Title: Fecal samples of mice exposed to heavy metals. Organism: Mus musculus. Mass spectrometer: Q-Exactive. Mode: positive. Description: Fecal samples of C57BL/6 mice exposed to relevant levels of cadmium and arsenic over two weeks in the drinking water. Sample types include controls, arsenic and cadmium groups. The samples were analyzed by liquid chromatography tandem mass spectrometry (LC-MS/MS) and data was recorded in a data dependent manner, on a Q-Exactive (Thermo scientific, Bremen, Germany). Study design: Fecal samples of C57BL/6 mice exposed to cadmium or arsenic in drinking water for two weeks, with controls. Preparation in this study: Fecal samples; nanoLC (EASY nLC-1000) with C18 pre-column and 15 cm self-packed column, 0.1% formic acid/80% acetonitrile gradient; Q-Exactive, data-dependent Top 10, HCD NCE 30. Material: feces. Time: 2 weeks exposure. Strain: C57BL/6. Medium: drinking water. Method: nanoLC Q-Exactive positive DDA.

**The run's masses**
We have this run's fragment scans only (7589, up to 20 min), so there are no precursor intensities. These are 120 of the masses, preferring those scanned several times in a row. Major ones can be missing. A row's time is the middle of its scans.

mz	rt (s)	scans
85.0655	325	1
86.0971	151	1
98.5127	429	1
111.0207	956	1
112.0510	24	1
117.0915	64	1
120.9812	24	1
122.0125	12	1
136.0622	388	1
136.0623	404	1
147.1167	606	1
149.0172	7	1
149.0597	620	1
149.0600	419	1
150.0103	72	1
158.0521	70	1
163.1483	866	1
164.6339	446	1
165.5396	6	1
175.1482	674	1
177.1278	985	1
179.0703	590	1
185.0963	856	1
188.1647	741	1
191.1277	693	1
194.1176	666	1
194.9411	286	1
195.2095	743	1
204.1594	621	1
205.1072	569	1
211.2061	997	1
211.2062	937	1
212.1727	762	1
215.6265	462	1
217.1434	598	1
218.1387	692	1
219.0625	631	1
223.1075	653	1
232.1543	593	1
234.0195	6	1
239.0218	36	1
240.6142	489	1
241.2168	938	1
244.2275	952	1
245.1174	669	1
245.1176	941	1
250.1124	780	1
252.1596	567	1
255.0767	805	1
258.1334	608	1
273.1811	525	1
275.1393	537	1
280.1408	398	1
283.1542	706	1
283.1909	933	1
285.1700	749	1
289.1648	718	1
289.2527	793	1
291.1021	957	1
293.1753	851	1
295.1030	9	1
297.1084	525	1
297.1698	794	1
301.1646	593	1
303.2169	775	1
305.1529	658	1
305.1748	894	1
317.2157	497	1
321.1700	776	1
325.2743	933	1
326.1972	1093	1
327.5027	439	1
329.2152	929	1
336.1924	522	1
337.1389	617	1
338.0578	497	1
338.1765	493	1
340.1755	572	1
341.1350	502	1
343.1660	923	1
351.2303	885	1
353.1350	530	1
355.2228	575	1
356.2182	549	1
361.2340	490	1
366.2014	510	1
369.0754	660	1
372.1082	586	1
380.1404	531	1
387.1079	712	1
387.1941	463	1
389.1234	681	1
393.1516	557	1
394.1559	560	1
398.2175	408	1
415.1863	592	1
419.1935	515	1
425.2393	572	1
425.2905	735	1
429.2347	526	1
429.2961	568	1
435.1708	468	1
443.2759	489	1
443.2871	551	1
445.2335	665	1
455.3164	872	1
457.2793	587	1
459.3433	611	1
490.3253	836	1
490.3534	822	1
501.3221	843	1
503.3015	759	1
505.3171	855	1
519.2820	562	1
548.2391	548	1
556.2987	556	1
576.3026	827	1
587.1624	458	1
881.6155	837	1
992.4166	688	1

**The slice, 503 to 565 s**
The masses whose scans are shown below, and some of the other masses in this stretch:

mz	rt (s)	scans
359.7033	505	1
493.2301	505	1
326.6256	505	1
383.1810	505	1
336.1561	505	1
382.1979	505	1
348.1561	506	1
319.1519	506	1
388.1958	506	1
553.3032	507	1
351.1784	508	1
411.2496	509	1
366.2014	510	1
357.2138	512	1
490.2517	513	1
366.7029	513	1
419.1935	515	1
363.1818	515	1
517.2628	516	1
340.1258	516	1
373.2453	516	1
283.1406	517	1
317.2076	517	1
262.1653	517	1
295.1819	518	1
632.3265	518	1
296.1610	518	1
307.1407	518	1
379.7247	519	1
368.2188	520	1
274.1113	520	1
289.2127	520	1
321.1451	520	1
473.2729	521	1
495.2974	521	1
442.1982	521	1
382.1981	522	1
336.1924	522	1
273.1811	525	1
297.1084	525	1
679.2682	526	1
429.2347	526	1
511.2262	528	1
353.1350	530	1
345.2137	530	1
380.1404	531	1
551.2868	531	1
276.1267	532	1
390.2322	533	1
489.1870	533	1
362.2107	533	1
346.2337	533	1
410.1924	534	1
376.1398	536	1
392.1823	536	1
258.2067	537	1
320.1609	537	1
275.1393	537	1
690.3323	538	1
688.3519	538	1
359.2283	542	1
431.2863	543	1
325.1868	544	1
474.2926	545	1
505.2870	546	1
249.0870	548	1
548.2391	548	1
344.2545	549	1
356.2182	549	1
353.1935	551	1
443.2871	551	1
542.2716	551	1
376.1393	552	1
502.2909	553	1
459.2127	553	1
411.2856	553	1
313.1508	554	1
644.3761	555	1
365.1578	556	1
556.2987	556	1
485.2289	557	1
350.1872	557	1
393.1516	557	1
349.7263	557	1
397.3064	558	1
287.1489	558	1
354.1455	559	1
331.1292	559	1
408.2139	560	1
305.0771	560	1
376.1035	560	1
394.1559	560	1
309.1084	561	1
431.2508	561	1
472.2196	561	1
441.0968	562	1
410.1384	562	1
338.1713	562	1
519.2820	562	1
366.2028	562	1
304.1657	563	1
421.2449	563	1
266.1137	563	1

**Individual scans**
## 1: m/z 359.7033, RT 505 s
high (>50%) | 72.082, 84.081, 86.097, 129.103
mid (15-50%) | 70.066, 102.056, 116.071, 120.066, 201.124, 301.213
Fragments with one fitting formula: 120.066 C4H10NO3+, 116.071 C5H10NO2+, 102.056 C4H8NO2+, 86.097 C5H12N+, 84.081 C5H10N+, 72.082 C4H10N+, 70.066 C4H8N+.

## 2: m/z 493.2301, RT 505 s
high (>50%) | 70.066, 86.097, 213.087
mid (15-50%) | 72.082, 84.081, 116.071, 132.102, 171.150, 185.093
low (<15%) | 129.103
Ion formula probably C23H33N4O8+. Estimated probability 0.57.
Annotated peaks:
- 213.087 C9H13N2O4+
- 185.093 C8H13N2O3+
- 171.150 C9H19N2O+
- 132.102 C6H14NO2+
- 129.103 C6H13N2O+
- 116.071 C5H10NO2+
- 86.097 C5H12N+
- 84.081 C5H10N+
- 72.082 C4H10N+
- 70.066 C4H8N+

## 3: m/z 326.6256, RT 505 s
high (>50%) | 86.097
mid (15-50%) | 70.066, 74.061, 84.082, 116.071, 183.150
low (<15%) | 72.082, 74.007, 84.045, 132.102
Fragments with one fitting formula: 116.071 C5H10NO2+, 86.097 C5H12N+, 84.082 C5H10N+, 84.045 C4H6NO+, 74.061 C3H8NO+, 72.082 C4H10N+, 70.066 C4H8N+.

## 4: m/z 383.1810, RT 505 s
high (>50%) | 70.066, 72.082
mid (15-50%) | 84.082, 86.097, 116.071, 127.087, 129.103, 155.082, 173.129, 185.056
Fragments with one fitting formula: 129.103 C6H13N2O+, 127.087 C6H11N2O+, 116.071 C5H10NO2+, 86.097 C5H12N+, 84.082 C5H10N+, 72.082 C4H10N+, 70.066 C4H8N+. Candidate ion formulas, none certain: C18H27N2O7+ 0.17.

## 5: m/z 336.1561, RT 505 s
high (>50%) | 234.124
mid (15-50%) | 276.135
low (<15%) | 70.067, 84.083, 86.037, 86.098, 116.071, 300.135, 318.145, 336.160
Ion C16H22N3O5+, likely [M+H]+ of C16H21N3O5; structure open. Estimated probability 0.80.
Annotated peaks:
- 336.160 C16H22N3O5+ precursor
- 318.145 C16H20N3O4+ (loss of H2O)
- 300.135 C16H18N3O3+ (loss of 2 H2O)
- 276.135 C14H18N3O3+ (loss of C2H4O2)
- 234.124 C12H16N3O2+ (loss of C4H6O3)
- 116.071 C5H10NO2+

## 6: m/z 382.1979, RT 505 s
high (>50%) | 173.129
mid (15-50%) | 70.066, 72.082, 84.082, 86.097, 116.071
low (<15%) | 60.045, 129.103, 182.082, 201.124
Ion C18H28N3O6+, likely [M+H]+ of C18H27N3O6; structure open. Estimated probability 0.97. Likely class: Polypeptides.
Annotated peaks:
- 201.124 C9H17N2O3+ (loss of C9H11NO3)
- 182.082 C9H12NO3+
- 173.129 C8H17N2O2+
- 129.103 C6H13N2O+
- 116.071 C5H10NO2+
- 86.097 C5H12N+
- 84.082 C5H10N+
- 72.082 C4H10N+
- 70.066 C4H8N+
- 60.045 C2H6NO+

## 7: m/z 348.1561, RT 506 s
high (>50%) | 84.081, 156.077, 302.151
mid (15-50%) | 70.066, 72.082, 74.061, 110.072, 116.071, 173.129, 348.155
Losses from the precursor: CH2O2 to 302.151. Candidate ion formulas, none certain: C17H22N3O5+ 0.90. Top candidate: [M+H]+ of C17H21N3O5. Assuming C17H22N3O5+: assigned ions: 302.151 C16H20N3O3+, 173.129 C8H17N2O2+, 156.077 C6H10N3O2+, 116.071 C5H10NO2+, 110.072 C5H8N3+, 84.081 C5H10N+, 74.061 C3H8NO+, 72.082 C4H10N+, 70.066 C4H8N+.

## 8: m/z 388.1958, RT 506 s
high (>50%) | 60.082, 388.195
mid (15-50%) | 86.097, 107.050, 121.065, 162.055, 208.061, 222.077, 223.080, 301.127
Fragments with one fitting formula: 121.065 C8H9O+, 107.050 C7H7O+, 86.097 C5H12N+, 60.082 C3H10N+.

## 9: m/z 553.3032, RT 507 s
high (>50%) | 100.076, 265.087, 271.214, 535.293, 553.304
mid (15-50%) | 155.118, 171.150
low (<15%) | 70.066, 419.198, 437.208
Losses from the precursor: H2O to 535.293. Fragments with one fitting formula: 100.076 C5H10NO+, 70.066 C4H8N+. Candidate ion formulas, none certain: C30H41N4O6+ 0.48.

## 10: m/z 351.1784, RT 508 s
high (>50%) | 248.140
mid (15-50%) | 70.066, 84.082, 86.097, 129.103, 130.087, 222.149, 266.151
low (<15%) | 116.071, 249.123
Fragments with one fitting formula: 116.071 C5H10NO2+, 86.097 C5H12N+, 84.082 C5H10N+, 70.066 C4H8N+.

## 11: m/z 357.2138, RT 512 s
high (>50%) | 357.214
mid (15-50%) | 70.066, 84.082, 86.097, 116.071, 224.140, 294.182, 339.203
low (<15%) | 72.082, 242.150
Ion C16H29N4O5+, likely [M+H]+ of C16H28N4O5; structure open. Estimated probability 0.91. Likely class: Carboxylic acids and derivatives.
Annotated peaks:
- 357.214 C16H29N4O5+ precursor
- 339.203 C16H27N4O4+ (loss of H2O)
- 294.182 C15H24N3O3+ (loss of CH5NO2)
- 242.150 C11H20N3O3+ (loss of C5H9NO2)
- 224.140 C11H18N3O2+ (loss of C5H11NO3)
- 116.071 C5H10NO2+
- 86.097 C5H12N+
- 84.082 C5H10N+
- 72.082 C4H10N+
- 70.066 C4H8N+
Possible structures for C16H28N4O5 [M+H]+ (probability):
- Gln-Ile-Pro, CCC(C)C(NC(=O)C(N)CCC(N)=O)C(=O)N1CCCC1C(=O)O 0.13
- Gln-Leu-Pro, CC(C)CC(NC(=O)C(N)CCC(N)=O)C(=O)N1CCCC1C(=O)O 0.08
- other 0.79

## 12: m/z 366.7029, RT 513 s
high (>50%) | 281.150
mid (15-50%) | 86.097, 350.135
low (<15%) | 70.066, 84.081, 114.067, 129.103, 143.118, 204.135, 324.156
Fragments with one fitting formula: 114.067 C4H8N3O+, 86.097 C5H12N+, 84.081 C5H10N+.

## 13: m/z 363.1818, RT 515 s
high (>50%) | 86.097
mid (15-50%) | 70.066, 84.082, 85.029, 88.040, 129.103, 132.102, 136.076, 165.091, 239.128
Fragments with one fitting formula: 88.040 C3H6NO2+, 86.097 C5H12N+, 85.029 C4H5O2+, 84.082 C5H10N+, 70.066 C4H8N+.

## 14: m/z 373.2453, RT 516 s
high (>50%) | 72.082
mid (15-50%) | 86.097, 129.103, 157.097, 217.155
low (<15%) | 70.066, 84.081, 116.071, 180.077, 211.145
Ion C17H33N4O5+, likely [M+H]+ of C17H32N4O5; structure open. Estimated probability 0.96.
Annotated peaks:
- 217.155 C10H21N2O3+ (loss of C7H12N2O2)
- 211.145 C11H19N2O2+ (loss of C6H14N2O3)
- 180.077 C8H10N3O2+
- 157.097 C7H13N2O2+
- 129.103 C6H13N2O+
- 116.071 C5H10NO2+
- 86.097 C5H12N+
- 84.081 C5H10N+
- 72.082 C4H10N+
- 70.066 C4H8N+

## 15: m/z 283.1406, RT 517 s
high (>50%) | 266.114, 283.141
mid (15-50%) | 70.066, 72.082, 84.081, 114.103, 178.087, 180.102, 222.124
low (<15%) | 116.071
Ion formula probably C12H19N4O4+. Estimated probability 0.79. Likely class: Carboxylic acids and derivatives.
Annotated peaks:
- 283.141 C12H19N4O4+ precursor
- 266.114 C12H16N3O4+ (loss of NH3)
- 222.124 C11H16N3O2+ (loss of CH3NO2)
- 180.102 C10H14NO2+ (loss of C2H5N3O2)
- 178.087 C10H12NO2+ (loss of C2H7N3O2)
- 116.071 C5H10NO2+ (loss of C7H9N3O2)
- 114.103 C5H12N3+ (loss of C7H7NO4)
- 84.081 C5H10N+ (loss of C7H9N3O4)
- 72.082 C4H10N+
- 70.066 C4H8N+

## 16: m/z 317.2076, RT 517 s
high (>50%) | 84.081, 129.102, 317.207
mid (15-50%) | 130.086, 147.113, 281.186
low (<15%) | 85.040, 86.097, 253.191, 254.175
Ion C15H29N2O5+, likely [M+H]+ of C15H28N2O5; structure open. Estimated probability 0.99. Likely class: Carboxylic acids and derivatives.
Annotated peaks:
- 317.207 C15H29N2O5+ precursor
- 281.186 C15H25N2O3+ (loss of 2 H2O)
- 254.175 C14H24NO3+ (loss of CH5NO2)
- 253.191 C14H25N2O2+ (loss of CH2O2 + H2O)
- 147.113 C6H15N2O2+ (loss of C9H14O3)
- 130.086 C6H12NO2+ (loss of C9H17NO3)
- 129.102 C6H13N2O+ (loss of C9H16O4)
- 86.097 C5H12N+
- 85.040 C3H5N2O+
- 84.081 C5H10N+
Possible structures for C15H28N2O5 [M+H]+ (probability):
- 9-[[(1S)-5-amino-1-carboxypentyl]amino]-9-oxononanoic acid, NCCCCC(NC(=O)CCCCCCCC(=O)O)C(=O)O (in silico) 0.13
- 9-[[(5S)-5-amino-5-carboxypentyl]amino]-9-oxononanoic acid, NC(CCCCNC(=O)CCCCCCCC(=O)O)C(=O)O 0.08
- other 0.79

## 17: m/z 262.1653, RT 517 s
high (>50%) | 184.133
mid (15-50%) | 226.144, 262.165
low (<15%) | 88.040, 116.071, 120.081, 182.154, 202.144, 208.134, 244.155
Ion formula C12H24NO5+; adduct and structure open. Estimated probability 1.00.
Annotated peaks:
- 262.165 C12H24NO5+ precursor
- 244.155 C12H22NO4+ (loss of H2O)
- 226.144 C12H20NO3+ (loss of 2 H2O)
- 208.134 C12H18NO2+ (loss of 3 H2O)
- 202.144 C10H20NO3+ (loss of C2H4O2)
- 184.133 C10H18NO2+ (loss of C2H6O3)
- 182.154 C11H20NO+ (loss of CH4O4)
- 120.081 C8H10N+
- 116.071 C5H10NO2+ (loss of C7H14O3)
- 88.040 C3H6NO2+ (loss of C9H18O3)

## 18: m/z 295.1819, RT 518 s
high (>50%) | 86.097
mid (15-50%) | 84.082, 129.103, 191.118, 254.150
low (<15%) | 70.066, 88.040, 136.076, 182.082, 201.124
Fragments with one fitting formula: 88.040 C3H6NO2+, 86.097 C5H12N+, 84.082 C5H10N+, 70.066 C4H8N+. Candidate ion formulas, none certain: C19H23N2O+ 0.26.

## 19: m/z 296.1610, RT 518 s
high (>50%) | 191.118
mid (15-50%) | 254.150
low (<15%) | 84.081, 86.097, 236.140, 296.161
Ion formula probably C14H22N3O4+. Estimated probability 0.66.
Annotated peaks:
- 296.161 C14H22N3O4+ precursor
- 254.150 C12H20N3O3+ (loss of C2H2O)
- 236.140 C12H18N3O2+ (loss of C2H4O2)
- 191.118 C11H15N2O+ (loss of C3H7NO3)
- 86.097 C5H12N+
- 84.081 C5H10N+
Possible structures for C14H18N2O4 [M+NH4]+ (probability):
- 2-(2-acetamidopropanoylamino)-3-phenylpropanoic acid, CC(=O)NC(C)C(=O)NC(Cc1ccccc1)C(=O)O 0.15
- other 0.85

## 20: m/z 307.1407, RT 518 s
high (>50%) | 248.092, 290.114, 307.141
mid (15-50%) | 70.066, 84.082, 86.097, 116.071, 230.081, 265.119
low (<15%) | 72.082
Formula only (level 4): C14H18N4O4, [M+H]+.
Annotated peaks:
- 307.141 C14H19N4O4+ precursor
- 290.114 C14H16N3O4+ (loss of NH3)
- 265.119 C13H17N2O4+ (loss of CH2N2)
- 248.092 C13H14NO4+ (loss of CH5N3)
- 230.081 C13H12NO3+ (loss of CH7N3O)
- 116.071 C5H10NO2+ (loss of C9H9N3O2)
- 86.097 C5H12N+
- 84.082 C5H10N+
- 72.082 C4H10N+
- 70.066 C4H8N+

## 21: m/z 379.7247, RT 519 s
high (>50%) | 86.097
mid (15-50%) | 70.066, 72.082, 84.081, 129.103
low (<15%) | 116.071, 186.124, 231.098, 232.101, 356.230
Fragments with one fitting formula: 116.071 C5H10NO2+, 86.097 C5H12N+, 84.081 C5H10N+, 72.082 C4H10N+, 70.066 C4H8N+.

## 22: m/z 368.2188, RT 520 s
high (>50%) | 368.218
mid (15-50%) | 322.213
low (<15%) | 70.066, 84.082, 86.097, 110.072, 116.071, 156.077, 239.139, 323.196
Ion formula probably C18H30N3O5+. Estimated probability 0.51.
Annotated peaks:
- 368.218 C18H30N3O5+ precursor
- 322.213 C17H28N3O3+ (loss of CH2O2)
- 239.139 C12H19N2O3+ (loss of C6H11NO2)
- 156.077 C6H10N3O2+
- 116.071 C5H10NO2+
- 110.072 C5H8N3+
- 86.097 C5H12N+
- 84.082 C5H10N+
- 70.066 C4H8N+

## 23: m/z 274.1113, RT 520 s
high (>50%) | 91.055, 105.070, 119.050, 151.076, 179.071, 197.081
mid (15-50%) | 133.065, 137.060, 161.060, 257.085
Ion formula probably C12H20NO4S+. Estimated probability 0.81.
Annotated peaks:
- 257.085 C12H17O4S+ (loss of NH3)
- 197.081 C10H13O4+ (loss of C2H7NS)
- 179.071 C10H11O3+
- 161.060 C10H9O2+
- 151.076 C9H11O2+ (loss of C3H9NO2S)
- 137.060 C8H9O2+ (loss of C4H11NO2S)
- 133.065 C9H9O+
- 119.050 C8H7O+
- 105.070 C8H9+ (loss of C4H11NO4S)
- 91.055 C7H7+ (loss of C5H13NO4S)

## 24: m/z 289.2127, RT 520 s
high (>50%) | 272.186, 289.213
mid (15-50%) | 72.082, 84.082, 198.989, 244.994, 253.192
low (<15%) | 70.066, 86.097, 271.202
Ion formula C14H29N2O4+; adduct and structure open. Estimated probability 1.00.
Annotated peaks:
- 289.213 C14H29N2O4+ precursor
- 272.186 C14H26NO4+ (loss of NH3)
- 271.202 C14H27N2O3+ (loss of H2O)
- 253.192 C14H25N2O2+ (loss of 2 H2O)
- 86.097 C5H12N+
- 84.082 C5H10N+
- 72.082 C4H10N+
- 70.066 C4H8N+

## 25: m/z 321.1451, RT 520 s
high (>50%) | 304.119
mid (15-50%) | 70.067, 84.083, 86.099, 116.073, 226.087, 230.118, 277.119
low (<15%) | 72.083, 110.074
Ion formula C16H21N2O5+; adduct and structure open. Estimated probability 0.99.
Annotated peaks:
- 304.119 C16H18NO5+ (loss of NH3)
- 277.119 C14H17N2O4+ (loss of C2H4O)
- 230.118 C14H16NO2+ (loss of C2H5NO3)
- 226.087 C14H12NO2+

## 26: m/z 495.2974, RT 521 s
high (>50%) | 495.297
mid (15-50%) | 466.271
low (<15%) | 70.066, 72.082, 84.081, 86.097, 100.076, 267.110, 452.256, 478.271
Ion C28H39N4O4+, likely [M+H]+ of C28H38N4O4; structure open. Estimated probability 0.94.
Annotated peaks:
- 495.297 C28H39N4O4+ precursor
- 478.271 C28H36N3O4+ (loss of NH3)
- 466.271 C27H36N3O4+ (loss of CH3N)
- 452.256 C26H34N3O4+ (loss of C2H5N)
- 267.110 C11H15N4O4+
- 100.076 C5H10NO+
- 86.097 C5H12N+
- 84.081 C5H10N+
- 72.082 C4H10N+
- 70.066 C4H8N+
Possible structures for C28H38N4O4 [M+H]+ (probability):
- O=C1CC2NCCCNCCCCN(CCCN1)C(=O)CCc1ccc(O)c(c1)Oc1ccc2cc1 (in silico) 0.11
- O=C1CC(c2ccc(O)cc2)NCCCNCCCCN(C(=O)C=Cc2ccc(O)cc2)CCCN1 0.04
- O=C1CC2NCCCNCCCCN(CCCN1)C(=O)C(Cc1ccc(O)cc1)c1cc2ccc1O (in silico) 0.03
- other 0.82

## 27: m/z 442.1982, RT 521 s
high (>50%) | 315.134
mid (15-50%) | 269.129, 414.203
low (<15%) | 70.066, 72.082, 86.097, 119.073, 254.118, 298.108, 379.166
Ion C23H28N3O6+, likely [M+H]+ of C23H27N3O6; structure open. Estimated probability 0.98. Likely class: Carboxylic acids and derivatives.
Annotated peaks:
- 414.203 C22H28N3O5+ (loss of CO)
- 379.166 C22H23N2O4+ (loss of CH5NO2)
- 315.134 C17H19N2O4+ (loss of C6H9NO2)
- 298.108 C17H16NO4+ (loss of C6H12N2O2)
- 269.129 C16H17N2O2+ (loss of C7H11NO4)
- 254.118 C16H16NO2+ (loss of C7H12N2O4)
- 86.097 C5H12N+
- 72.082 C4H10N+
- 70.066 C4H8N+
Possible structures for C23H27N3O6 [M+H]+ (probability):
- CC(C)C1NC(=O)C(N)Cc2ccc(O)c(c2)Oc2ccc(cc2)CC(C(=O)O)NC1=O (in silico) 0.17
- other 0.83

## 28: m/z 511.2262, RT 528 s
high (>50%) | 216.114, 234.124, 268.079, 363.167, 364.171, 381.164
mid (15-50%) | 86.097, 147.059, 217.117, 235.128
Fragments with one fitting formula: 86.097 C5H12N+.

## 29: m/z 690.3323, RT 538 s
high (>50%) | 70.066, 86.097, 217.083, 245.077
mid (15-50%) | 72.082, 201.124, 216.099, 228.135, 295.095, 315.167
Fragments with one fitting formula: 86.097 C5H12N+, 72.082 C4H10N+, 70.066 C4H8N+.

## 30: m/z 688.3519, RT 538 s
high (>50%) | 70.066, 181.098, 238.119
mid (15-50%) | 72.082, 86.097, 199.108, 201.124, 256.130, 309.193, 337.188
Fragments with one fitting formula: 86.097 C5H12N+, 72.082 C4H10N+, 70.066 C4H8N+.

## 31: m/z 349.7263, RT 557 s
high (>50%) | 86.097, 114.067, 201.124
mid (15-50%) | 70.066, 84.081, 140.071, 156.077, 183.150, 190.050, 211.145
Fragments with one fitting formula: 114.067 C4H8N3O+, 86.097 C5H12N+, 84.081 C5H10N+, 70.066 C4H8N+.

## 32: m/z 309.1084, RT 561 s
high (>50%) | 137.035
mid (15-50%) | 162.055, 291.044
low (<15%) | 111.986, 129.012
Tentatively 2-[(4-acetamidobenzoyl)amino]pentanedioic acid, CC(=O)Nc1ccc(C(=O)NC(CCC(=O)O)C(=O)O)cc1 (C14H16N2O6, [M+H]+). Estimated probability 0.67. Likely class: Carboxylic acids and derivatives.
Annotated peaks:
- 162.055 C9H8NO2+ (loss of C5H9NO4)
- 137.035 C6H5N2O2+ (loss of C8H12O4)
Possible structures for C14H16N2O6 [M+H]+ (probability):
- 2-[(4-acetamidobenzoyl)amino]pentanedioic acid, CC(=O)Nc1ccc(C(=O)NC(CCC(=O)O)C(=O)O)cc1 0.67
- other 0.33

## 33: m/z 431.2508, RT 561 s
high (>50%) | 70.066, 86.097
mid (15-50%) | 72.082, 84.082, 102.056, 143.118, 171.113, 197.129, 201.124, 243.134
[M+H]+ of C19H34N4O7; a weak lead is CCC(C)C(N)C(=O)NC(C)C(=O)NC(C(=O)NC(CCC(=O)O)C(=O)O)C(C)C or something close to it. Estimated probability 0.51.
Annotated peaks:
- 243.134 C11H19N2O4+ (loss of C8H16N2O3)
- 201.124 C9H17N2O3+
- 197.129 C10H17N2O2+
- 171.113 C8H15N2O2+
- 143.118 C7H15N2O+
- 102.056 C4H8NO2+
- 86.097 C5H12N+
- 84.082 C5H10N+
- 72.082 C4H10N+
- 70.066 C4H8N+

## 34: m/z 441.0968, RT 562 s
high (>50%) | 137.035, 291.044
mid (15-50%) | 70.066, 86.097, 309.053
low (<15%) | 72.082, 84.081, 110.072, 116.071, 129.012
Candidate ion formulas, none certain: C18H21N2O9S+ 0.56. Top candidate: [M+H]+ of C18H20N2O9S. Assuming C18H21N2O9S+: assigned product ions: 309.053 C16H9N2O5+, 291.044 C13H11N2O4S+, 137.035 C6H5N2O2+, 129.012 C4H5N2OS+, 116.071 C5H10NO2+, 86.097 C5H12N+, 84.081 C5H10N+, 72.082 C4H10N+, 70.066 C4H8N+.

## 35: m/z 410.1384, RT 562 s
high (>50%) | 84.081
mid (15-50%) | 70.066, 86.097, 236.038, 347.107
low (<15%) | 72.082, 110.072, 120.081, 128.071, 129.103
Ion C18H24N3O6S+, likely [M+H]+ of C18H23N3O6S; structure open. Estimated probability 0.85.
Annotated peaks:
- 347.107 C17H19N2O4S+ (loss of CH5NO2)
- 236.038 C11H10NO3S+ (loss of C7H14N2O3)
- 129.103 C6H13N2O+
- 128.071 C6H10NO2+
- 120.081 C8H10N+
- 110.072 C5H8N3+
- 86.097 C5H12N+
- 84.081 C5H10N+
- 72.082 C4H10N+
- 70.066 C4H8N+

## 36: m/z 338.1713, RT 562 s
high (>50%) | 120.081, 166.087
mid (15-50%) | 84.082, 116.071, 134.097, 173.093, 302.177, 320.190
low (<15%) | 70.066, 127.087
Ion C16H24N3O5+, likely [M+H]+ of C16H23N3O5; structure open. Estimated probability 0.87.
Annotated peaks:
- 173.093 C7H13N2O3+ (loss of C9H11NO2)
- 166.087 C9H12NO2+ (loss of C7H12N2O3)
- 134.097 C9H12N+
- 127.087 C6H11N2O+
- 120.081 C8H10N+
- 116.071 C5H10NO2+
- 84.082 C5H10N+
- 70.066 C4H8N+

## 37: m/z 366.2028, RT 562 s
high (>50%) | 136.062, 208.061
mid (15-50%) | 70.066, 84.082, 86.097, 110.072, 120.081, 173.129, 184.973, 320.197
Ion C18H28N3O5+, likely [M+H]+ of C18H27N3O5; structure open. Estimated probability 0.77.
Annotated peaks:
- 320.197 C17H26N3O3+ (loss of CH2O2)
- 208.061 C10H10NO4+ (loss of C8H18N2O)
- 173.129 C8H17N2O2+ (loss of C10H11NO3)
- 120.081 C8H10N+
- 110.072 C5H8N3+
- 86.097 C5H12N+
- 84.082 C5H10N+
- 70.066 C4H8N+

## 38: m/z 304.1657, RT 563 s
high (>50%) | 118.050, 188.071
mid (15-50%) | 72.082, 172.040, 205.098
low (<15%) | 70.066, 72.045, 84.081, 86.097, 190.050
[M+H]+ of C16H21N3O3; probably Val-trp, CC(C)C(N)C(=O)NC(Cc1c[nH]c2ccccc12)C(=O)O or a near isomer. Estimated probability 0.84. Likely class: Carboxylic acids and derivatives.
Annotated peaks:
- 205.098 C11H13N2O2+ (loss of C5H9NO)
- 190.050 C10H8NO3+ (loss of C6H14N2)
- 188.071 C11H10NO2+ (loss of C5H12N2O)
- 172.040 C10H6NO2+ (loss of C6H16N2O)
- 118.050 C4H8NO3+ (loss of C12H14N2)
- 86.097 C5H12N+
- 84.081 C5H10N+
- 72.082 C4H10N+
- 72.045 C3H6NO+
- 70.066 C4H8N+

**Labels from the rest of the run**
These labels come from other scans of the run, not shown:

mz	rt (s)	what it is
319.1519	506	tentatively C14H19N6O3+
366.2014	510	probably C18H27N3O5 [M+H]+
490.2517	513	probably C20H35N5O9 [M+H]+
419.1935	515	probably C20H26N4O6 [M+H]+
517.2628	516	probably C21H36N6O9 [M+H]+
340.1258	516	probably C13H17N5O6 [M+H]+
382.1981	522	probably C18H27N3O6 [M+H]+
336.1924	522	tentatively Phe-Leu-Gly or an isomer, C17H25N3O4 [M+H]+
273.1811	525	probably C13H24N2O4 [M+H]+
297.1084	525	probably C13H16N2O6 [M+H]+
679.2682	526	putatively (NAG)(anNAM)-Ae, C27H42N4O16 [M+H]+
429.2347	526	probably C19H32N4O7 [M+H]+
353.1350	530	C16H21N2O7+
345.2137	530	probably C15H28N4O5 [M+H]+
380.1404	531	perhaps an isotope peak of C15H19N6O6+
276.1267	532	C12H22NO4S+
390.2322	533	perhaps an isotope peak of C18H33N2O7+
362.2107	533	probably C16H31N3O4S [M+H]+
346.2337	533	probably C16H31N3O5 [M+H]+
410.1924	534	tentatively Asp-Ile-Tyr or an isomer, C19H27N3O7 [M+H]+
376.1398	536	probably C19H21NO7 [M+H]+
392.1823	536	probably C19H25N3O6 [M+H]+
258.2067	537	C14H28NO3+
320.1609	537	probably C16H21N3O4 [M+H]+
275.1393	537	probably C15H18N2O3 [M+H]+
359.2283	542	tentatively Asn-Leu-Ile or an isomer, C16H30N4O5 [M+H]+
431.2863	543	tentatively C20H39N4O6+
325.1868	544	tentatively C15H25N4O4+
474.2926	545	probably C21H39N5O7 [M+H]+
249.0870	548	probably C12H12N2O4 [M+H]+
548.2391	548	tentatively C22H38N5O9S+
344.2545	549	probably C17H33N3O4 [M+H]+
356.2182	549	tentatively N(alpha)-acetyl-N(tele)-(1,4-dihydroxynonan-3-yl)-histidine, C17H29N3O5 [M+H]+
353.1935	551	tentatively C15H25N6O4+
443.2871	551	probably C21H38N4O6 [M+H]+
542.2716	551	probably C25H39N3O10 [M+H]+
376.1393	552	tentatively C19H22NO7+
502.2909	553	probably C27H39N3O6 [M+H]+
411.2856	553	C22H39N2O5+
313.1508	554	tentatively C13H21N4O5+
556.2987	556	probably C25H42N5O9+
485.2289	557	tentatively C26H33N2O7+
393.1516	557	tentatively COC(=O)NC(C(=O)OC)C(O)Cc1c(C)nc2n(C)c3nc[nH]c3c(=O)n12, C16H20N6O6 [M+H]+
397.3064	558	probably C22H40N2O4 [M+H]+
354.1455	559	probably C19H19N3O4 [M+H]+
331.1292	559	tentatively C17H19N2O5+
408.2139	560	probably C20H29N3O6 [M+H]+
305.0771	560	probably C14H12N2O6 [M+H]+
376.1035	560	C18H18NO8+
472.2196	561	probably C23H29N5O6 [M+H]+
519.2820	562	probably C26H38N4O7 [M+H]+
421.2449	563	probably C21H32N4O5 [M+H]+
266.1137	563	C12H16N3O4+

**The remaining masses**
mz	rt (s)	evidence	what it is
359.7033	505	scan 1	unknown
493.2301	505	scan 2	tentatively C23H33N4O8+
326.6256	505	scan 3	unknown
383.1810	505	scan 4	unknown
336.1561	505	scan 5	probably C16H21N3O5 [M+H]+
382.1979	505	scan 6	probably C18H27N3O6 [M+H]+
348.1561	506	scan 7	unknown
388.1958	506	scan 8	unknown
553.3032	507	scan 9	unknown
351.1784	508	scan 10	unknown
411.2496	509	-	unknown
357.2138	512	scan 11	probably C16H28N4O5 [M+H]+
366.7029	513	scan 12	unknown
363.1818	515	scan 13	unknown
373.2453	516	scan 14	probably C17H32N4O5 [M+H]+
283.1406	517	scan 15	tentatively C12H19N4O4+
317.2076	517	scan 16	probably C15H28N2O5 [M+H]+
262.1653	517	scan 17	C12H24NO5+
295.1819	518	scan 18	unknown
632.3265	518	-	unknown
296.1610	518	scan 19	tentatively C14H22N3O4+
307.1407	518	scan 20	probably C14H18N4O4 [M+H]+
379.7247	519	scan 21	unknown
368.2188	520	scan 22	tentatively C18H30N3O5+
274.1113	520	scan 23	tentatively C12H20NO4S+
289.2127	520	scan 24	C14H29N2O4+
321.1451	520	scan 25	C16H21N2O5+
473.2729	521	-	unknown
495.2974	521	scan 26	probably C28H38N4O4 [M+H]+
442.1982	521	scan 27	probably C23H27N3O6 [M+H]+
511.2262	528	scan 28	unknown
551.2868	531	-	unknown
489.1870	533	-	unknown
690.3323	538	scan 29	unknown
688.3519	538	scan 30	unknown
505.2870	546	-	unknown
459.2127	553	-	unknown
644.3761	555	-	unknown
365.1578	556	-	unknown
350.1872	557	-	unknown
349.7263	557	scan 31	unknown
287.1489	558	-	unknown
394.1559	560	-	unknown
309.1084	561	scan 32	tentatively 2-[(4-acetamidobenzoyl)amino]pentanedioic acid, C14H16N2O6 [M+H]+
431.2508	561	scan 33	tentatively CCC(C)C(N)C(=O)NC(C)C(=O)NC(C(=O)NC(CCC(=O)O)C(=O)O)C(C)C or an isomer, C19H34N4O7 [M+H]+
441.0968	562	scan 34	unknown
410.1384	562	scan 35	probably C18H23N3O6S [M+H]+
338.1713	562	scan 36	probably C16H23N3O5 [M+H]+
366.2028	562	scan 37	probably C18H27N3O5 [M+H]+
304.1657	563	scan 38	likely Val-trp or an isomer, C16H21N3O3 [M+H]+